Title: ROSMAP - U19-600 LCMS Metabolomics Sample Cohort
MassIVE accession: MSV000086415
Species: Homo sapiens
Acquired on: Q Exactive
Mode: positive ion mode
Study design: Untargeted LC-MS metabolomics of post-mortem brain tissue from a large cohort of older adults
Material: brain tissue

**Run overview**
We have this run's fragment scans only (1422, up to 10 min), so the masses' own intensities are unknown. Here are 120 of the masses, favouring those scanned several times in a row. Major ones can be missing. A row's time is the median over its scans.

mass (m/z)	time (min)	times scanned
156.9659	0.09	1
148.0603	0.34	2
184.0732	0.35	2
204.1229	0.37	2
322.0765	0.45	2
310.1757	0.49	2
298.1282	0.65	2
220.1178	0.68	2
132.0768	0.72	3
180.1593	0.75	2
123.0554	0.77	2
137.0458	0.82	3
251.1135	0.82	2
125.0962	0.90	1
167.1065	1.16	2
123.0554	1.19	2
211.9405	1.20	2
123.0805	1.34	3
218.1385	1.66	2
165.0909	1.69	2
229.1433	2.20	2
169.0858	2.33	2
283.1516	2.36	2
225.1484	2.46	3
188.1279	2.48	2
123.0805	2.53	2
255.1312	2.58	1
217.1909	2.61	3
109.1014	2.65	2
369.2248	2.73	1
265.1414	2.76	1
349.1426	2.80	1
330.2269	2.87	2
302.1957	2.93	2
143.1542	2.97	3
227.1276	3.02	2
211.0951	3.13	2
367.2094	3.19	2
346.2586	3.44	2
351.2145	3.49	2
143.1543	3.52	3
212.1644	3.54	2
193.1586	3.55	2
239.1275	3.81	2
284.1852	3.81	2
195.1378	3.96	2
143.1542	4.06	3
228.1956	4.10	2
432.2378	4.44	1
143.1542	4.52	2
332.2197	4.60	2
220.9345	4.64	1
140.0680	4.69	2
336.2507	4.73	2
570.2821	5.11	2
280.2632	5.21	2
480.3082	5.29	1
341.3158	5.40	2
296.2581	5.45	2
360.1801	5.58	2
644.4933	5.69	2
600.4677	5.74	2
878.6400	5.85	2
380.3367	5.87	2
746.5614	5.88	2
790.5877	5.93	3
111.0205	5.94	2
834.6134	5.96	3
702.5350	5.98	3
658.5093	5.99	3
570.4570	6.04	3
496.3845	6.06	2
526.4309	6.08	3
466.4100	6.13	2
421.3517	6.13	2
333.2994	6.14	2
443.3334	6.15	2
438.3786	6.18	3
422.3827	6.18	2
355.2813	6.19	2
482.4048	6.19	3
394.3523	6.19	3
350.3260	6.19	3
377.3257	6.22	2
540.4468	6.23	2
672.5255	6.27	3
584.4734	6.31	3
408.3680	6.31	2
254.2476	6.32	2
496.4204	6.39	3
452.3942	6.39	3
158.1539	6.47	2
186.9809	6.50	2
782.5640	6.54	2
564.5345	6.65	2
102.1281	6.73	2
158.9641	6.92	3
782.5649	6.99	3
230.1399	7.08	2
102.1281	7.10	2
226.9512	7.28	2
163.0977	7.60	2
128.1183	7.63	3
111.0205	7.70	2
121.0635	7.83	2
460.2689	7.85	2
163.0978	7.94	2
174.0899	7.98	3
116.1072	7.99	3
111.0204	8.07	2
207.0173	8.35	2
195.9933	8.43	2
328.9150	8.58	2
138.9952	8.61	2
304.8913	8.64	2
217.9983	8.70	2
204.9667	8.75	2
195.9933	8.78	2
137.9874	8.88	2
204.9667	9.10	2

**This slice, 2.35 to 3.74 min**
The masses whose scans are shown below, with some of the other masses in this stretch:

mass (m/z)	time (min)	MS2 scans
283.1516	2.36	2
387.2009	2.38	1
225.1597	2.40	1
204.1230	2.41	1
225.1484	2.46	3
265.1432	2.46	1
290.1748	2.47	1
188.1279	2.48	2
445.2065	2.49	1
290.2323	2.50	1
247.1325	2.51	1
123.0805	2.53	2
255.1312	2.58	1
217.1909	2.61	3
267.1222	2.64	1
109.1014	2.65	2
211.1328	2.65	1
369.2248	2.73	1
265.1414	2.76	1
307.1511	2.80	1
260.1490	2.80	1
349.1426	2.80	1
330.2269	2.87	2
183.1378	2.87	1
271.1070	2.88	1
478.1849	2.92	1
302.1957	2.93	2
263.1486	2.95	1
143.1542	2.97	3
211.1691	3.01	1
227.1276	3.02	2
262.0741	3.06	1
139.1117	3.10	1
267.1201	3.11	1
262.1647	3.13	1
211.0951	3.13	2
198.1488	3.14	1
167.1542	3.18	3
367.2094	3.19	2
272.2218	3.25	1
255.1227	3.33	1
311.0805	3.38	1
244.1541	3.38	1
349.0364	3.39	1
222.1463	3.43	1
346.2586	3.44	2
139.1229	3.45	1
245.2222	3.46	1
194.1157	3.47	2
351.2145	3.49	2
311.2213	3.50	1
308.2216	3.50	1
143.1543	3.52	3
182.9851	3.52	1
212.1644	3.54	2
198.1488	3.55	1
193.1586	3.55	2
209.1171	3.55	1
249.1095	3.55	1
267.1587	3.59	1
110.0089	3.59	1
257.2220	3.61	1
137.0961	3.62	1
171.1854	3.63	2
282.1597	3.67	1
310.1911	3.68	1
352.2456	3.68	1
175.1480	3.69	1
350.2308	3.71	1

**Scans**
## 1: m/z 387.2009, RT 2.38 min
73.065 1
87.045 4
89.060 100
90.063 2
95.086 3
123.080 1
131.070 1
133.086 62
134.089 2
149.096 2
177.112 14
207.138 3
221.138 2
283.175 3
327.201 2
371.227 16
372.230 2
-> Ion C19H31O8+, likely [M+H]+ of C19H30O8; structure open.
Annotated peaks:
- m/z 89.060 C4H9O2+
- m/z 133.086 C6H13O3+
- m/z 177.112 C8H17O4+
Ranked candidates for C19H30O8 [M+H]+:
- CC(=O)CCC1=C(C)C(=O)C(OC2OC(CO)C(O)C(O)C2O)CC1(C)C 6%
- Citroside A, CC(=O)C=C=C1C(C)(C)CC(O)CC1(C)OC1OC(CO)C(O)C(O)C1O 5%
- CC(=O)C=C(O)C1=C(C)CC(OC2OC(CO)C(O)C(O)C2O)CC1(C)C 4%
- something else 85%

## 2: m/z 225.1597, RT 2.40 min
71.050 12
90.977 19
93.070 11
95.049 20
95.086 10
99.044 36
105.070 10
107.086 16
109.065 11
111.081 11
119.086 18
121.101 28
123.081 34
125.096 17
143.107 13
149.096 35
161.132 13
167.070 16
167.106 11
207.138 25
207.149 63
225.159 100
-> Best ion formula, uncertain: C12H21N2O2+.
Annotated peaks:
- m/z 71.050 C4H7O+ (C8H14N2O lost)
- m/z 93.070 C7H9+ (C5H12N2O2 lost)
- m/z 95.049 C6H7O+ (C6H14N2O lost)
- m/z 95.086 C7H11+ (C5H10N2O2 lost)
- m/z 99.044 C5H7O2+ (C7H14N2 lost)
- m/z 105.070 C8H9+ (C4H12N2O2 lost)
- m/z 107.086 C8H11+ (C4H10N2O2 lost)
- m/z 109.065 C7H9O+ (C5H12N2O lost)
- m/z 111.081 C7H11O+ (C5H10N2O lost)
- m/z 119.086 C9H11+ (C3H10N2O2 lost)
- m/z 121.101 C9H13+ (C3H8N2O2 lost)
- m/z 123.081 C8H11O+ (C4H10N2O lost)
- m/z 125.096 C8H13O+ (C4H8N2O lost)
- m/z 143.107 C8H15O2+ (C4H6N2 lost)
- m/z 149.096 C10H13O+ (C2H8N2O lost)
- m/z 167.106 C10H15O2+ (C2H6N2 lost)
- m/z 207.149 C12H19N2O+ (H2O lost)
- m/z 225.159 precursor

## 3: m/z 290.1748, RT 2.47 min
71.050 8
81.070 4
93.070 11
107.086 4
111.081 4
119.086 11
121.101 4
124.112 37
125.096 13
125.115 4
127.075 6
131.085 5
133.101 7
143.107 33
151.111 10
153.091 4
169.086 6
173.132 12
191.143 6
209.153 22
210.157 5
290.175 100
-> The ion is C17H24NO3+.
Annotated peaks:
- m/z 71.050 C4H7O+
- m/z 81.070 C6H9+
- m/z 93.070 C7H9+ (C10H15NO3 lost)
- m/z 107.086 C8H11+ (C9H13NO3 lost)
- m/z 111.081 C7H11O+ (C10H13NO2 lost)
- m/z 119.086 C9H11+ (C8H13NO3 lost)
- m/z 121.101 C9H13+ (C8H11NO3 lost)
- m/z 124.112 C8H14N+ (C9H10O3 lost)
- m/z 125.096 C8H13O+ (C9H11NO2 lost)
- m/z 127.075 C7H11O2+ (C10H13NO lost)
- m/z 131.085 C10H11+ (C7H13NO3 lost)
- m/z 133.101 C10H13+ (C7H11NO3 lost)
- m/z 143.107 C8H15O2+ (C9H9NO lost)
- m/z 151.111 C10H15O+ (C7H9NO2 lost)
- m/z 153.091 C9H13O2+ (C8H11NO lost)
- m/z 169.086 C9H13O3+ (C8H11N lost)
- m/z 173.132 C13H17+ (C4H7NO3 lost)
- m/z 191.143 C13H19O+ (C4H5NO2 lost)
- m/z 209.153 C13H21O2+ (C4H3NO lost)
- m/z 290.175 precursor

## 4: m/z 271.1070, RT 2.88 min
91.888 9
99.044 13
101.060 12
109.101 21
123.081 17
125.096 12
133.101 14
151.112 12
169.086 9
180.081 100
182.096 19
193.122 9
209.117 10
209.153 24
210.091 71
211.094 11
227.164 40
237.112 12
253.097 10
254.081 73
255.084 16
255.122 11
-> The ion is C15H15N2O3+.
Annotated peaks:
- m/z 99.044 C5H7O2+ (C10H8N2O lost)
- m/z 101.060 C5H9O2+ (C10H6N2O lost)
- m/z 123.081 C8H11O+ (C7H4N2O2 lost)
- m/z 180.081 C13H10N+ (C2H5NO3 lost)
- m/z 182.096 C13H12N+ (C2H3NO3 lost)
- m/z 210.091 C14H12NO+ (CH3NO2 lost)
- m/z 253.097 C15H13N2O2+ (H2O lost)
- m/z 254.081 C15H12NO3+ (NH3 lost)
Ranked candidates:
- 10,11-Dihydro-10,11-dihydroxycarbamazepine, NC(=O)N1c2ccccc2C(O)C(O)c2ccccc21 as [M+H]+ 16%
- O=C(O)N1c2ccccc2C2OC2c2ccccc21 as [M+NH4]+ (in silico) 5%
- 5-oxo-6H-benzo[b][1]benzazepine-11-carboxylic acid, O=C1Cc2ccccc2N(C(=O)O)c2ccccc21 as [M+NH4]+ 4%
- something else 75%

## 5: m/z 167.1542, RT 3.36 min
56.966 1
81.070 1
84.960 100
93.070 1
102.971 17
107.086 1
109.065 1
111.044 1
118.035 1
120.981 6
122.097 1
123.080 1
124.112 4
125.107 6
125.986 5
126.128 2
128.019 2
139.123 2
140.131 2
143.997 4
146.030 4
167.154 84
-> Best ion formula, uncertain: C10H19N2+. This spectrum alone may not be enough to confirm it. Much of the strong signal is not assigned to this ion.

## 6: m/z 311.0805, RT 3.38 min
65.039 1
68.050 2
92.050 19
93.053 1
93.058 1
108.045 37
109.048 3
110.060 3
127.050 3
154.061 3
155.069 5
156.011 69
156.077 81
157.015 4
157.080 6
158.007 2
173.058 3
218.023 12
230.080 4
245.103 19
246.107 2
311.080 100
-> Neutral formula C12H14N4O4S ([M+H]+); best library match Sulfadimethoxine, SMILES c1(S(=O)(=O)Nc2cc(OC)nc(OC)n2)ccc(N)cc1. Could also be Sulfadoxine (COc1ncnc(NS(=O)(=O)c2ccc(N)cc2)c1OC). Compound class: Benzene and substituted derivatives.
Annotated peaks:
- m/z 65.039 C5H5+
- m/z 92.050 C6H6N+
- m/z 108.045 C6H6NO+
- m/z 110.060 C6H8NO+
- m/z 127.050 C5H7N2O2+ (C7H8N2O2S lost)
- m/z 154.061 C6H8N3O2+ (C6H7NO2S lost)
- m/z 156.011 C6H6NO2S+ (C6H9N3O2 lost)
- m/z 156.077 C6H10N3O2+ (C6H5NO2S lost)
- m/z 218.023 C6H8N3O4S+ (C6H7N lost)
- m/z 245.103 C12H13N4O2+ (H2O2S lost)
- m/z 311.080 precursor

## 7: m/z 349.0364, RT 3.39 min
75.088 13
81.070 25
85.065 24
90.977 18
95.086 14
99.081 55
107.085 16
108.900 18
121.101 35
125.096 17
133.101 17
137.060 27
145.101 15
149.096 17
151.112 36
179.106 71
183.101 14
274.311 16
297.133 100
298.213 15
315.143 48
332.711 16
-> Elutes with scan 6, and the two masses fit one molecule, C12H14N4O4S, as [M+H]+ there and [M+K]+ here. That would make the ion C12H14KN4O4S+.
Annotated peaks:
- m/z 81.070 C6H9+
- m/z 85.065 C5H9O+
- m/z 95.086 C7H11+
- m/z 99.081 C6H11O+
- m/z 107.085 C8H11+
- m/z 121.101 C9H13+
- m/z 125.096 C8H13O+
- m/z 133.101 C10H13+
- m/z 137.060 C8H9O2+
- m/z 149.096 C10H13O+ (C2HKN4O3S lost)
- m/z 151.112 C8H13N3+•
- m/z 179.106 C9H13N3O+•
- m/z 183.101 C8H13N3O2+•

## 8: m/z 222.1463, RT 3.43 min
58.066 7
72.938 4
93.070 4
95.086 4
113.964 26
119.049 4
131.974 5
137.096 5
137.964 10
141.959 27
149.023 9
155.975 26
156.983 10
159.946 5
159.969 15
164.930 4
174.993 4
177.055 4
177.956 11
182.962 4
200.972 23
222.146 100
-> The ion is C11H21NNaO2+. This ion alone may not settle the call. Much of the strong signal is not assigned to this ion.

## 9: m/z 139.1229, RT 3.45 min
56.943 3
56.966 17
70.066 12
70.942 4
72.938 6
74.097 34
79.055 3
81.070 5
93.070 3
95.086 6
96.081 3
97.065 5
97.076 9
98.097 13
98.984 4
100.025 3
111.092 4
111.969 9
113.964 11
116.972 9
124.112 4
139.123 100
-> Best ion formula, uncertain: C8H15N2+. This spectrum alone may not be enough to confirm it.
Annotated peaks:
- m/z 70.066 C4H8N+ (C4H7N lost)
- m/z 74.097 C4H12N+ (C4H3N lost)
- m/z 79.055 C6H7+ (C2H8N2 lost)
- m/z 81.070 C6H9+ (C2H6N2 lost)
- m/z 93.070 C7H9+ (CH6N2 lost)
- m/z 95.086 C7H11+ (CH4N2 lost)
- m/z 96.081 C6H10N+ (C2H5N lost)
- m/z 97.076 C5H9N2+ (C3H6 lost)
- m/z 98.097 C6H12N+ (C2H3N lost)
- m/z 111.092 C6H11N2+ (C2H4 lost)
- m/z 139.123 precursor

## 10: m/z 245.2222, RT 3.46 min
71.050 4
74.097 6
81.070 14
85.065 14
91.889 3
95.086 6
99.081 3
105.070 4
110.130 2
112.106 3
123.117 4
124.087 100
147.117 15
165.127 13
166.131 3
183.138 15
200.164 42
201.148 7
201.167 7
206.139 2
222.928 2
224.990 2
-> Mass differences fit C2H7N to 200.164. Low-mass fragments fit 85.065 C5H9O+.

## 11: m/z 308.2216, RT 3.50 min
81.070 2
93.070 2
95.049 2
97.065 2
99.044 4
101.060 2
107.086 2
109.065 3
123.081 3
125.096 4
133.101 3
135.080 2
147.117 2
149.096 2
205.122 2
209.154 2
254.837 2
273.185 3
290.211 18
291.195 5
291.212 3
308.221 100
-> The ion is C18H30NO3+.
Annotated peaks:
- m/z 81.070 C6H9+
- m/z 93.070 C7H9+
- m/z 95.049 C6H7O+
- m/z 97.065 C6H9O+
- m/z 99.044 C5H7O2+
- m/z 101.060 C5H9O2+
- m/z 107.086 C8H11+
- m/z 109.065 C7H9O+ (C11H21NO2 lost)
- m/z 123.081 C8H11O+ (C10H19NO2 lost)
- m/z 125.096 C8H13O+ (C10H17NO2 lost)
- m/z 133.101 C10H13+ (C8H17NO3 lost)
- m/z 135.080 C9H11O+ (C9H19NO2 lost)
- m/z 147.117 C11H15+ (C7H15NO3 lost)
- m/z 149.096 C10H13O+ (C8H17NO2 lost)
- m/z 205.122 C13H17O2+ (C5H13NO lost)
- m/z 209.154 C13H21O2+ (C5H9NO lost)
- m/z 273.185 C18H25O2+ (H2O + NH3 lost)
- m/z 308.221 precursor

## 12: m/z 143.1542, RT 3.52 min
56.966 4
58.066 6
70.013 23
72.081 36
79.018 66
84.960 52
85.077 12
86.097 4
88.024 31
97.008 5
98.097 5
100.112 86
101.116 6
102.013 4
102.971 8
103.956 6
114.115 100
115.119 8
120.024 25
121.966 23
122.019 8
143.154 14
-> Ion C8H19N2+, likely [M+H]+ of C8H18N2; structure open.
Annotated peaks:
- m/z 58.066 C3H8N+ (C5H11N lost)
- m/z 72.081 C4H10N+ (C4H9N lost)
- m/z 85.077 C4H9N2+ (C4H10 lost)
- m/z 86.097 C5H12N+ (C3H7N lost)
- m/z 98.097 C6H12N+ (C2H7N lost)
- m/z 100.112 C6H14N+ (C2H5N lost)
- m/z 143.154 precursor

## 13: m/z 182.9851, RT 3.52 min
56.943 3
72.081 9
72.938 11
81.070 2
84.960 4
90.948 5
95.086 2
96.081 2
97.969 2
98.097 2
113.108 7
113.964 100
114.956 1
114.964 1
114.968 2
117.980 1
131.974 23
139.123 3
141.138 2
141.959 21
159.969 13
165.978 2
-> Reads as inorganic or metal-containing ion.

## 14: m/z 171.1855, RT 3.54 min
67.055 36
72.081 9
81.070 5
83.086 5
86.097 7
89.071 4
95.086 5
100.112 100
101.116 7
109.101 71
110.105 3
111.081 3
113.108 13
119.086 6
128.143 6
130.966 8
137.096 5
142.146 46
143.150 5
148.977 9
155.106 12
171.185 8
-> Ion C10H23N2+, likely [M+H]+ of C10H22N2; structure open.
Annotated peaks:
- m/z 67.055 C5H7+
- m/z 72.081 C4H10N+ (C6H13N lost)
- m/z 81.070 C6H9+
- m/z 83.086 C6H11+ (C4H12N2 lost)
- m/z 86.097 C5H12N+ (C5H11N lost)
- m/z 100.112 C6H14N+ (C4H9N lost)
- m/z 113.108 C6H13N2+ (C4H10 lost)
- m/z 128.143 C8H18N+ (C2H5N lost)
- m/z 171.185 precursor

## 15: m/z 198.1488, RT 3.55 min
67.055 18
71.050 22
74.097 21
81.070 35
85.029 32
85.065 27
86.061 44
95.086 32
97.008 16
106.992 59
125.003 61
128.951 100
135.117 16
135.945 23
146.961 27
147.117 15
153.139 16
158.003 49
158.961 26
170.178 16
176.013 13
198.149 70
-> The ion is C11H20NO2+. A better scan would help confirm this. Much of the strong signal is not assigned to this ion.

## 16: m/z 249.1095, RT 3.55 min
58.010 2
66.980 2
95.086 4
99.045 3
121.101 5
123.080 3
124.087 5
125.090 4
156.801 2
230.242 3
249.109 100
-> Best ion formula, uncertain: C12H18NaO4+. A better scan would help confirm this.
Annotated peaks:
- m/z 95.086 C7H11+ (C5H7NaO4 lost)
- m/z 99.045 C5H7O2+ (C7H11NaO2 lost)
- m/z 121.101 C9H13+ (C3H5NaO4 lost)
- m/z 123.080 C8H11O+ (C4H7NaO3 lost)
- m/z 249.109 precursor
Ranked candidates for C12H18O4 [M+Na]+:
- diethyl (1S,2S)-4-methylidenecyclopentane-1,2-dicarboxylate, C=C1CC(C(=O)OCC)C(C(=O)OCC)C1 8%
- COC(=O)C=C1CCCCC1(C)C(=O)OC 3%
- something else 89%

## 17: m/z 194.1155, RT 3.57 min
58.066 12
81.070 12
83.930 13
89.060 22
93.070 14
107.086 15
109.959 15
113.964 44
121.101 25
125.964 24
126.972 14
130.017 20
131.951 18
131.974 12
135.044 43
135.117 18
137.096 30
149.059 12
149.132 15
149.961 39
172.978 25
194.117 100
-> Reads as inorganic or metal-containing ion. A better scan would help confirm this.

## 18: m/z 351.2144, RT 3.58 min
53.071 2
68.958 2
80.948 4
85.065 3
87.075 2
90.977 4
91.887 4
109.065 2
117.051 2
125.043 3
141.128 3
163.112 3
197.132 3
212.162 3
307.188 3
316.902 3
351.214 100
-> Best ion formula, uncertain: C18H32NaO5+. This ion alone may not settle the call.

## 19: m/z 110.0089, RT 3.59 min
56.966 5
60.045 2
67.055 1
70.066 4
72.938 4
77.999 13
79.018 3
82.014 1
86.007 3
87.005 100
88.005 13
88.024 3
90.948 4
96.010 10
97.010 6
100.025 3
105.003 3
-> Likely magnesium adduct ion: MgC3H4NO2+.

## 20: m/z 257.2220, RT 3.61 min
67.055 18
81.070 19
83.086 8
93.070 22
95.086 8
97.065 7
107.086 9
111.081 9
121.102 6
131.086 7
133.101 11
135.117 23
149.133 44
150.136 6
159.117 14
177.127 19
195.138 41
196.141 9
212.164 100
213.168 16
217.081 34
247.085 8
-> Best ion formula, uncertain: C14H29N2O2+. This ion alone may not settle the call.
Annotated peaks:
- m/z 67.055 C5H7+ (C9H22N2O2 lost)
- m/z 81.070 C6H9+ (C8H20N2O2 lost)
- m/z 83.086 C6H11+ (C8H18N2O2 lost)
- m/z 93.070 C7H9+
- m/z 95.086 C7H11+ (C7H18N2O2 lost)
- m/z 97.065 C6H9O+ (C8H20N2O lost)
- m/z 107.086 C8H11+
- m/z 111.081 C7H11O+ (C7H18N2O lost)
- m/z 121.102 C9H13+
- m/z 131.086 C10H11+
- m/z 133.101 C10H13+
- m/z 135.117 C10H15+
- m/z 149.133 C11H17+
- m/z 212.164 C12H22NO2+ (C2H7N lost)

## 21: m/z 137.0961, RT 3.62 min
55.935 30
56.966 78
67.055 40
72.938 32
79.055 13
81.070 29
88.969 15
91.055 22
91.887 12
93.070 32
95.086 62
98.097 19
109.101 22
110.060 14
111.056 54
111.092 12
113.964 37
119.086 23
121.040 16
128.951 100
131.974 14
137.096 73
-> Ion C9H13O+, likely [M+H]+ of C9H12O; structure open.

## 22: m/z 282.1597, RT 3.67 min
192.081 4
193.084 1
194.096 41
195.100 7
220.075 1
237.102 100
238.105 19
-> Ion C17H20N3O+, likely [M+H]+ of C17H19N3O; structure open. Class: Benzazepines.
Annotated peaks:
- m/z 192.081 C14H10N+ (C3H10N2O lost)
- m/z 194.096 C14H12N+ (C3H8N2O lost)
- m/z 237.102 C15H13N2O+ (C2H7N lost)
Ranked candidates for C17H19N3O [M+H]+:
- CN(C)C1Cc2ccccc2N(C(N)=O)c2ccccc21 (in silico) 14%
- something else 86%

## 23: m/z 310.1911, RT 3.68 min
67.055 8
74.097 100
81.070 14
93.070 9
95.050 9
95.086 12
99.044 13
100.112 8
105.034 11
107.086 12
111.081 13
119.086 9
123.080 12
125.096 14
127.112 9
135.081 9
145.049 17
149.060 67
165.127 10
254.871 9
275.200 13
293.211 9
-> Low-mass fragments fit 135.081 C9H11O+, 127.112 C8H15O+, 125.096 C8H13O+, 123.080 C8H11O+, 119.086 C9H11+, 111.081 C7H11O+, 107.086 C8H11+, 100.112 C6H14N+, 99.044 C5H7O2+, 95.086 C7H11+, 95.050 C6H7O+, 93.070 C7H9+, 81.070 C6H9+.

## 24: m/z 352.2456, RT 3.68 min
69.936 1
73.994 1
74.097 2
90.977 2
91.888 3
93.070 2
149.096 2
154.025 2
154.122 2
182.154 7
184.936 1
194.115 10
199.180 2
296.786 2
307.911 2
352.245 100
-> Best ion formula, uncertain: C18H35NNaO4+. This ion alone may not settle the call.
Annotated peaks:
- m/z 74.097 C4H12N+
- m/z 93.070 C7H9+
- m/z 149.096 C10H13O+
- m/z 154.122 C9H16NO+ (C9H19NaO3 lost)
- m/z 182.154 C11H20NO+ (C7H15NaO3 lost)
- m/z 194.115 C9H17NNaO2+ (C9H18O2 lost)
- m/z 352.245 precursor

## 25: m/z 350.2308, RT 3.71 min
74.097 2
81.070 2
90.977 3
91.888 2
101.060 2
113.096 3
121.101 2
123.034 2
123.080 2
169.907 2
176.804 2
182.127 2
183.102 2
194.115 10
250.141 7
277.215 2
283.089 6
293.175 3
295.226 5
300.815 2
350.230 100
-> Best ion formula, uncertain: C18H33NNaO4+. A better scan would help confirm this.
Annotated peaks:
- m/z 74.097 C4H12N+
- m/z 81.070 C6H9+
- m/z 101.060 C5H9O2+
- m/z 113.096 C7H13O+
- m/z 121.101 C9H13+
- m/z 123.080 C8H11O+
- m/z 183.102 C10H15O3+ (C8H18NNaO lost)
- m/z 194.115 C9H17NNaO2+ (C9H16O2 lost)
- m/z 250.141 C12H21NNaO3+ (C6H12O lost)
- m/z 277.215 C16H30NaO2+ (C2H3NO2 lost)
- m/z 295.226 C18H31O3+ (H2NNaO lost)
- m/z 350.230 precursor

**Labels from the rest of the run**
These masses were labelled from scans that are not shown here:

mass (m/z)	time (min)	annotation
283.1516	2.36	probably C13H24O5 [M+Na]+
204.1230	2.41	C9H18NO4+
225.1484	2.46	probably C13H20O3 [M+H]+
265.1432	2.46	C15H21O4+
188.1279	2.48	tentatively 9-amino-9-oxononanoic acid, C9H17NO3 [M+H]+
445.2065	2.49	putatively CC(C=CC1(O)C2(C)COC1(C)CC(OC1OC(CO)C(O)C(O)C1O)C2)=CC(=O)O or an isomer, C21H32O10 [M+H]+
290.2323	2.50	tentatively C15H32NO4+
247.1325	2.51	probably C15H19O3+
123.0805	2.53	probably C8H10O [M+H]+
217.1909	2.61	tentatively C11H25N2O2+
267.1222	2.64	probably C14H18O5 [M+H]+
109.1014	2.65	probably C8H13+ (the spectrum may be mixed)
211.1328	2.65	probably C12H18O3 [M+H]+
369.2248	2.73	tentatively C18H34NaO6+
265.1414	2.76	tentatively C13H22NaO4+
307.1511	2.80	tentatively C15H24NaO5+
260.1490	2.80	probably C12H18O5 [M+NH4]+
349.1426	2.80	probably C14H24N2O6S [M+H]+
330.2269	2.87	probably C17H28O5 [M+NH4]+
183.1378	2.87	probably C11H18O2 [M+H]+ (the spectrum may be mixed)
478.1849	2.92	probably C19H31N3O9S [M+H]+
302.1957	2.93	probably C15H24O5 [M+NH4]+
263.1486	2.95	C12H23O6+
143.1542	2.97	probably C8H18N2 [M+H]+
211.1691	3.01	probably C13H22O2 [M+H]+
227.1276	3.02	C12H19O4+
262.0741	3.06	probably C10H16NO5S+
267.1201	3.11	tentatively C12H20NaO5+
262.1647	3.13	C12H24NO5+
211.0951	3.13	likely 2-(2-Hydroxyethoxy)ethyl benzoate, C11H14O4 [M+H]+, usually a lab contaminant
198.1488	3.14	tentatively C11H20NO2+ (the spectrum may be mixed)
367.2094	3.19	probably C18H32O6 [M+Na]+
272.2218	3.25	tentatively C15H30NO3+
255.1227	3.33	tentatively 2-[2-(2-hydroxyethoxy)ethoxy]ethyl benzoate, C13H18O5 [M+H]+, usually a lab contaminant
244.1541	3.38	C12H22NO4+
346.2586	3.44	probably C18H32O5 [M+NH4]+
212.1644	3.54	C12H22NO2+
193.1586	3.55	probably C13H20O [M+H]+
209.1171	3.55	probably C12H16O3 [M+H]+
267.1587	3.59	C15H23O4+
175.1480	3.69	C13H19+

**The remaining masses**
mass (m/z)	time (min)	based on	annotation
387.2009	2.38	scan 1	probably C19H30O8 [M+H]+
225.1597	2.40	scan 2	tentatively C12H21N2O2+
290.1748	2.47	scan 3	C17H24NO3+
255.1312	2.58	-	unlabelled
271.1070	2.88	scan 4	C15H15N2O3+
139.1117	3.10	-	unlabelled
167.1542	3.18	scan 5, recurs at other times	tentatively C10H19N2+ (the spectrum may be mixed) (perhaps background, or a peak's tail)
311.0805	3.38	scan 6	putatively Sulfadimethoxine or an isomer, C12H14N4O4S [M+H]+, often an added standard
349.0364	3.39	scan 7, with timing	probably [M+K]+ of the molecule that gives 311.0805 (putatively Sulfadimethoxine or an isomer), often an added standard
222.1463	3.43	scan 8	probably C11H21NNaO2+ (the spectrum may be mixed)
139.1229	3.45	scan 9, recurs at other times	tentatively C8H15N2+ (perhaps background, or a peak's tail)
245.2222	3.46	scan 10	unlabelled
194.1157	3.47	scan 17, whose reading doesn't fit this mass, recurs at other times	unlabelled (perhaps background, or a peak's tail)
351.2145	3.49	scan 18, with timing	probably [M+Na]+ of the molecule that gives 346.2586 (C18H32O5)
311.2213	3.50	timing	probably [M+H-H2O]+ of the molecule that gives 346.2586 (C18H32O5)
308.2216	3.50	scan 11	C18H30NO3+
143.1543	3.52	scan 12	probably C8H18N2 [M+H]+
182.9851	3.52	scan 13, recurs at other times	probably an inorganic or metal-containing ion (perhaps background, or a peak's tail)
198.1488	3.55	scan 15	probably C11H20NO2+ (the spectrum may be mixed)
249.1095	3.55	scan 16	tentatively C12H18NaO4+
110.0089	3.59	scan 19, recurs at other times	probably a magnesium adduct ion (perhaps background, or a peak's tail)
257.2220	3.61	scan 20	tentatively C14H29N2O2+
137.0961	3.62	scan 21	probably C9H12O [M+H]+
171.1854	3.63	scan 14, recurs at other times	probably C10H22N2 [M+H]+ (perhaps background, or a peak's tail)
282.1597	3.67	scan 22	probably C17H19N3O [M+H]+
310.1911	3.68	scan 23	unlabelled
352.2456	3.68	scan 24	tentatively C18H35NNaO4+
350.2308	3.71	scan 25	tentatively C18H33NNaO4+

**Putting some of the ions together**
- At 3.38 min, 2 masses probably come from one molecule, putatively Sulfadimethoxine or an isomer (C12H14N4O4S), often an added standard: 311.0805 [M+H]+ and 349.0364 [M+K]+.
- At 3.44 min, 3 masses probably come from one molecule, C18H32O5: 346.2586 [M+NH4]+, 351.2145 [M+Na]+ and 311.2213 [M+H-H2O]+.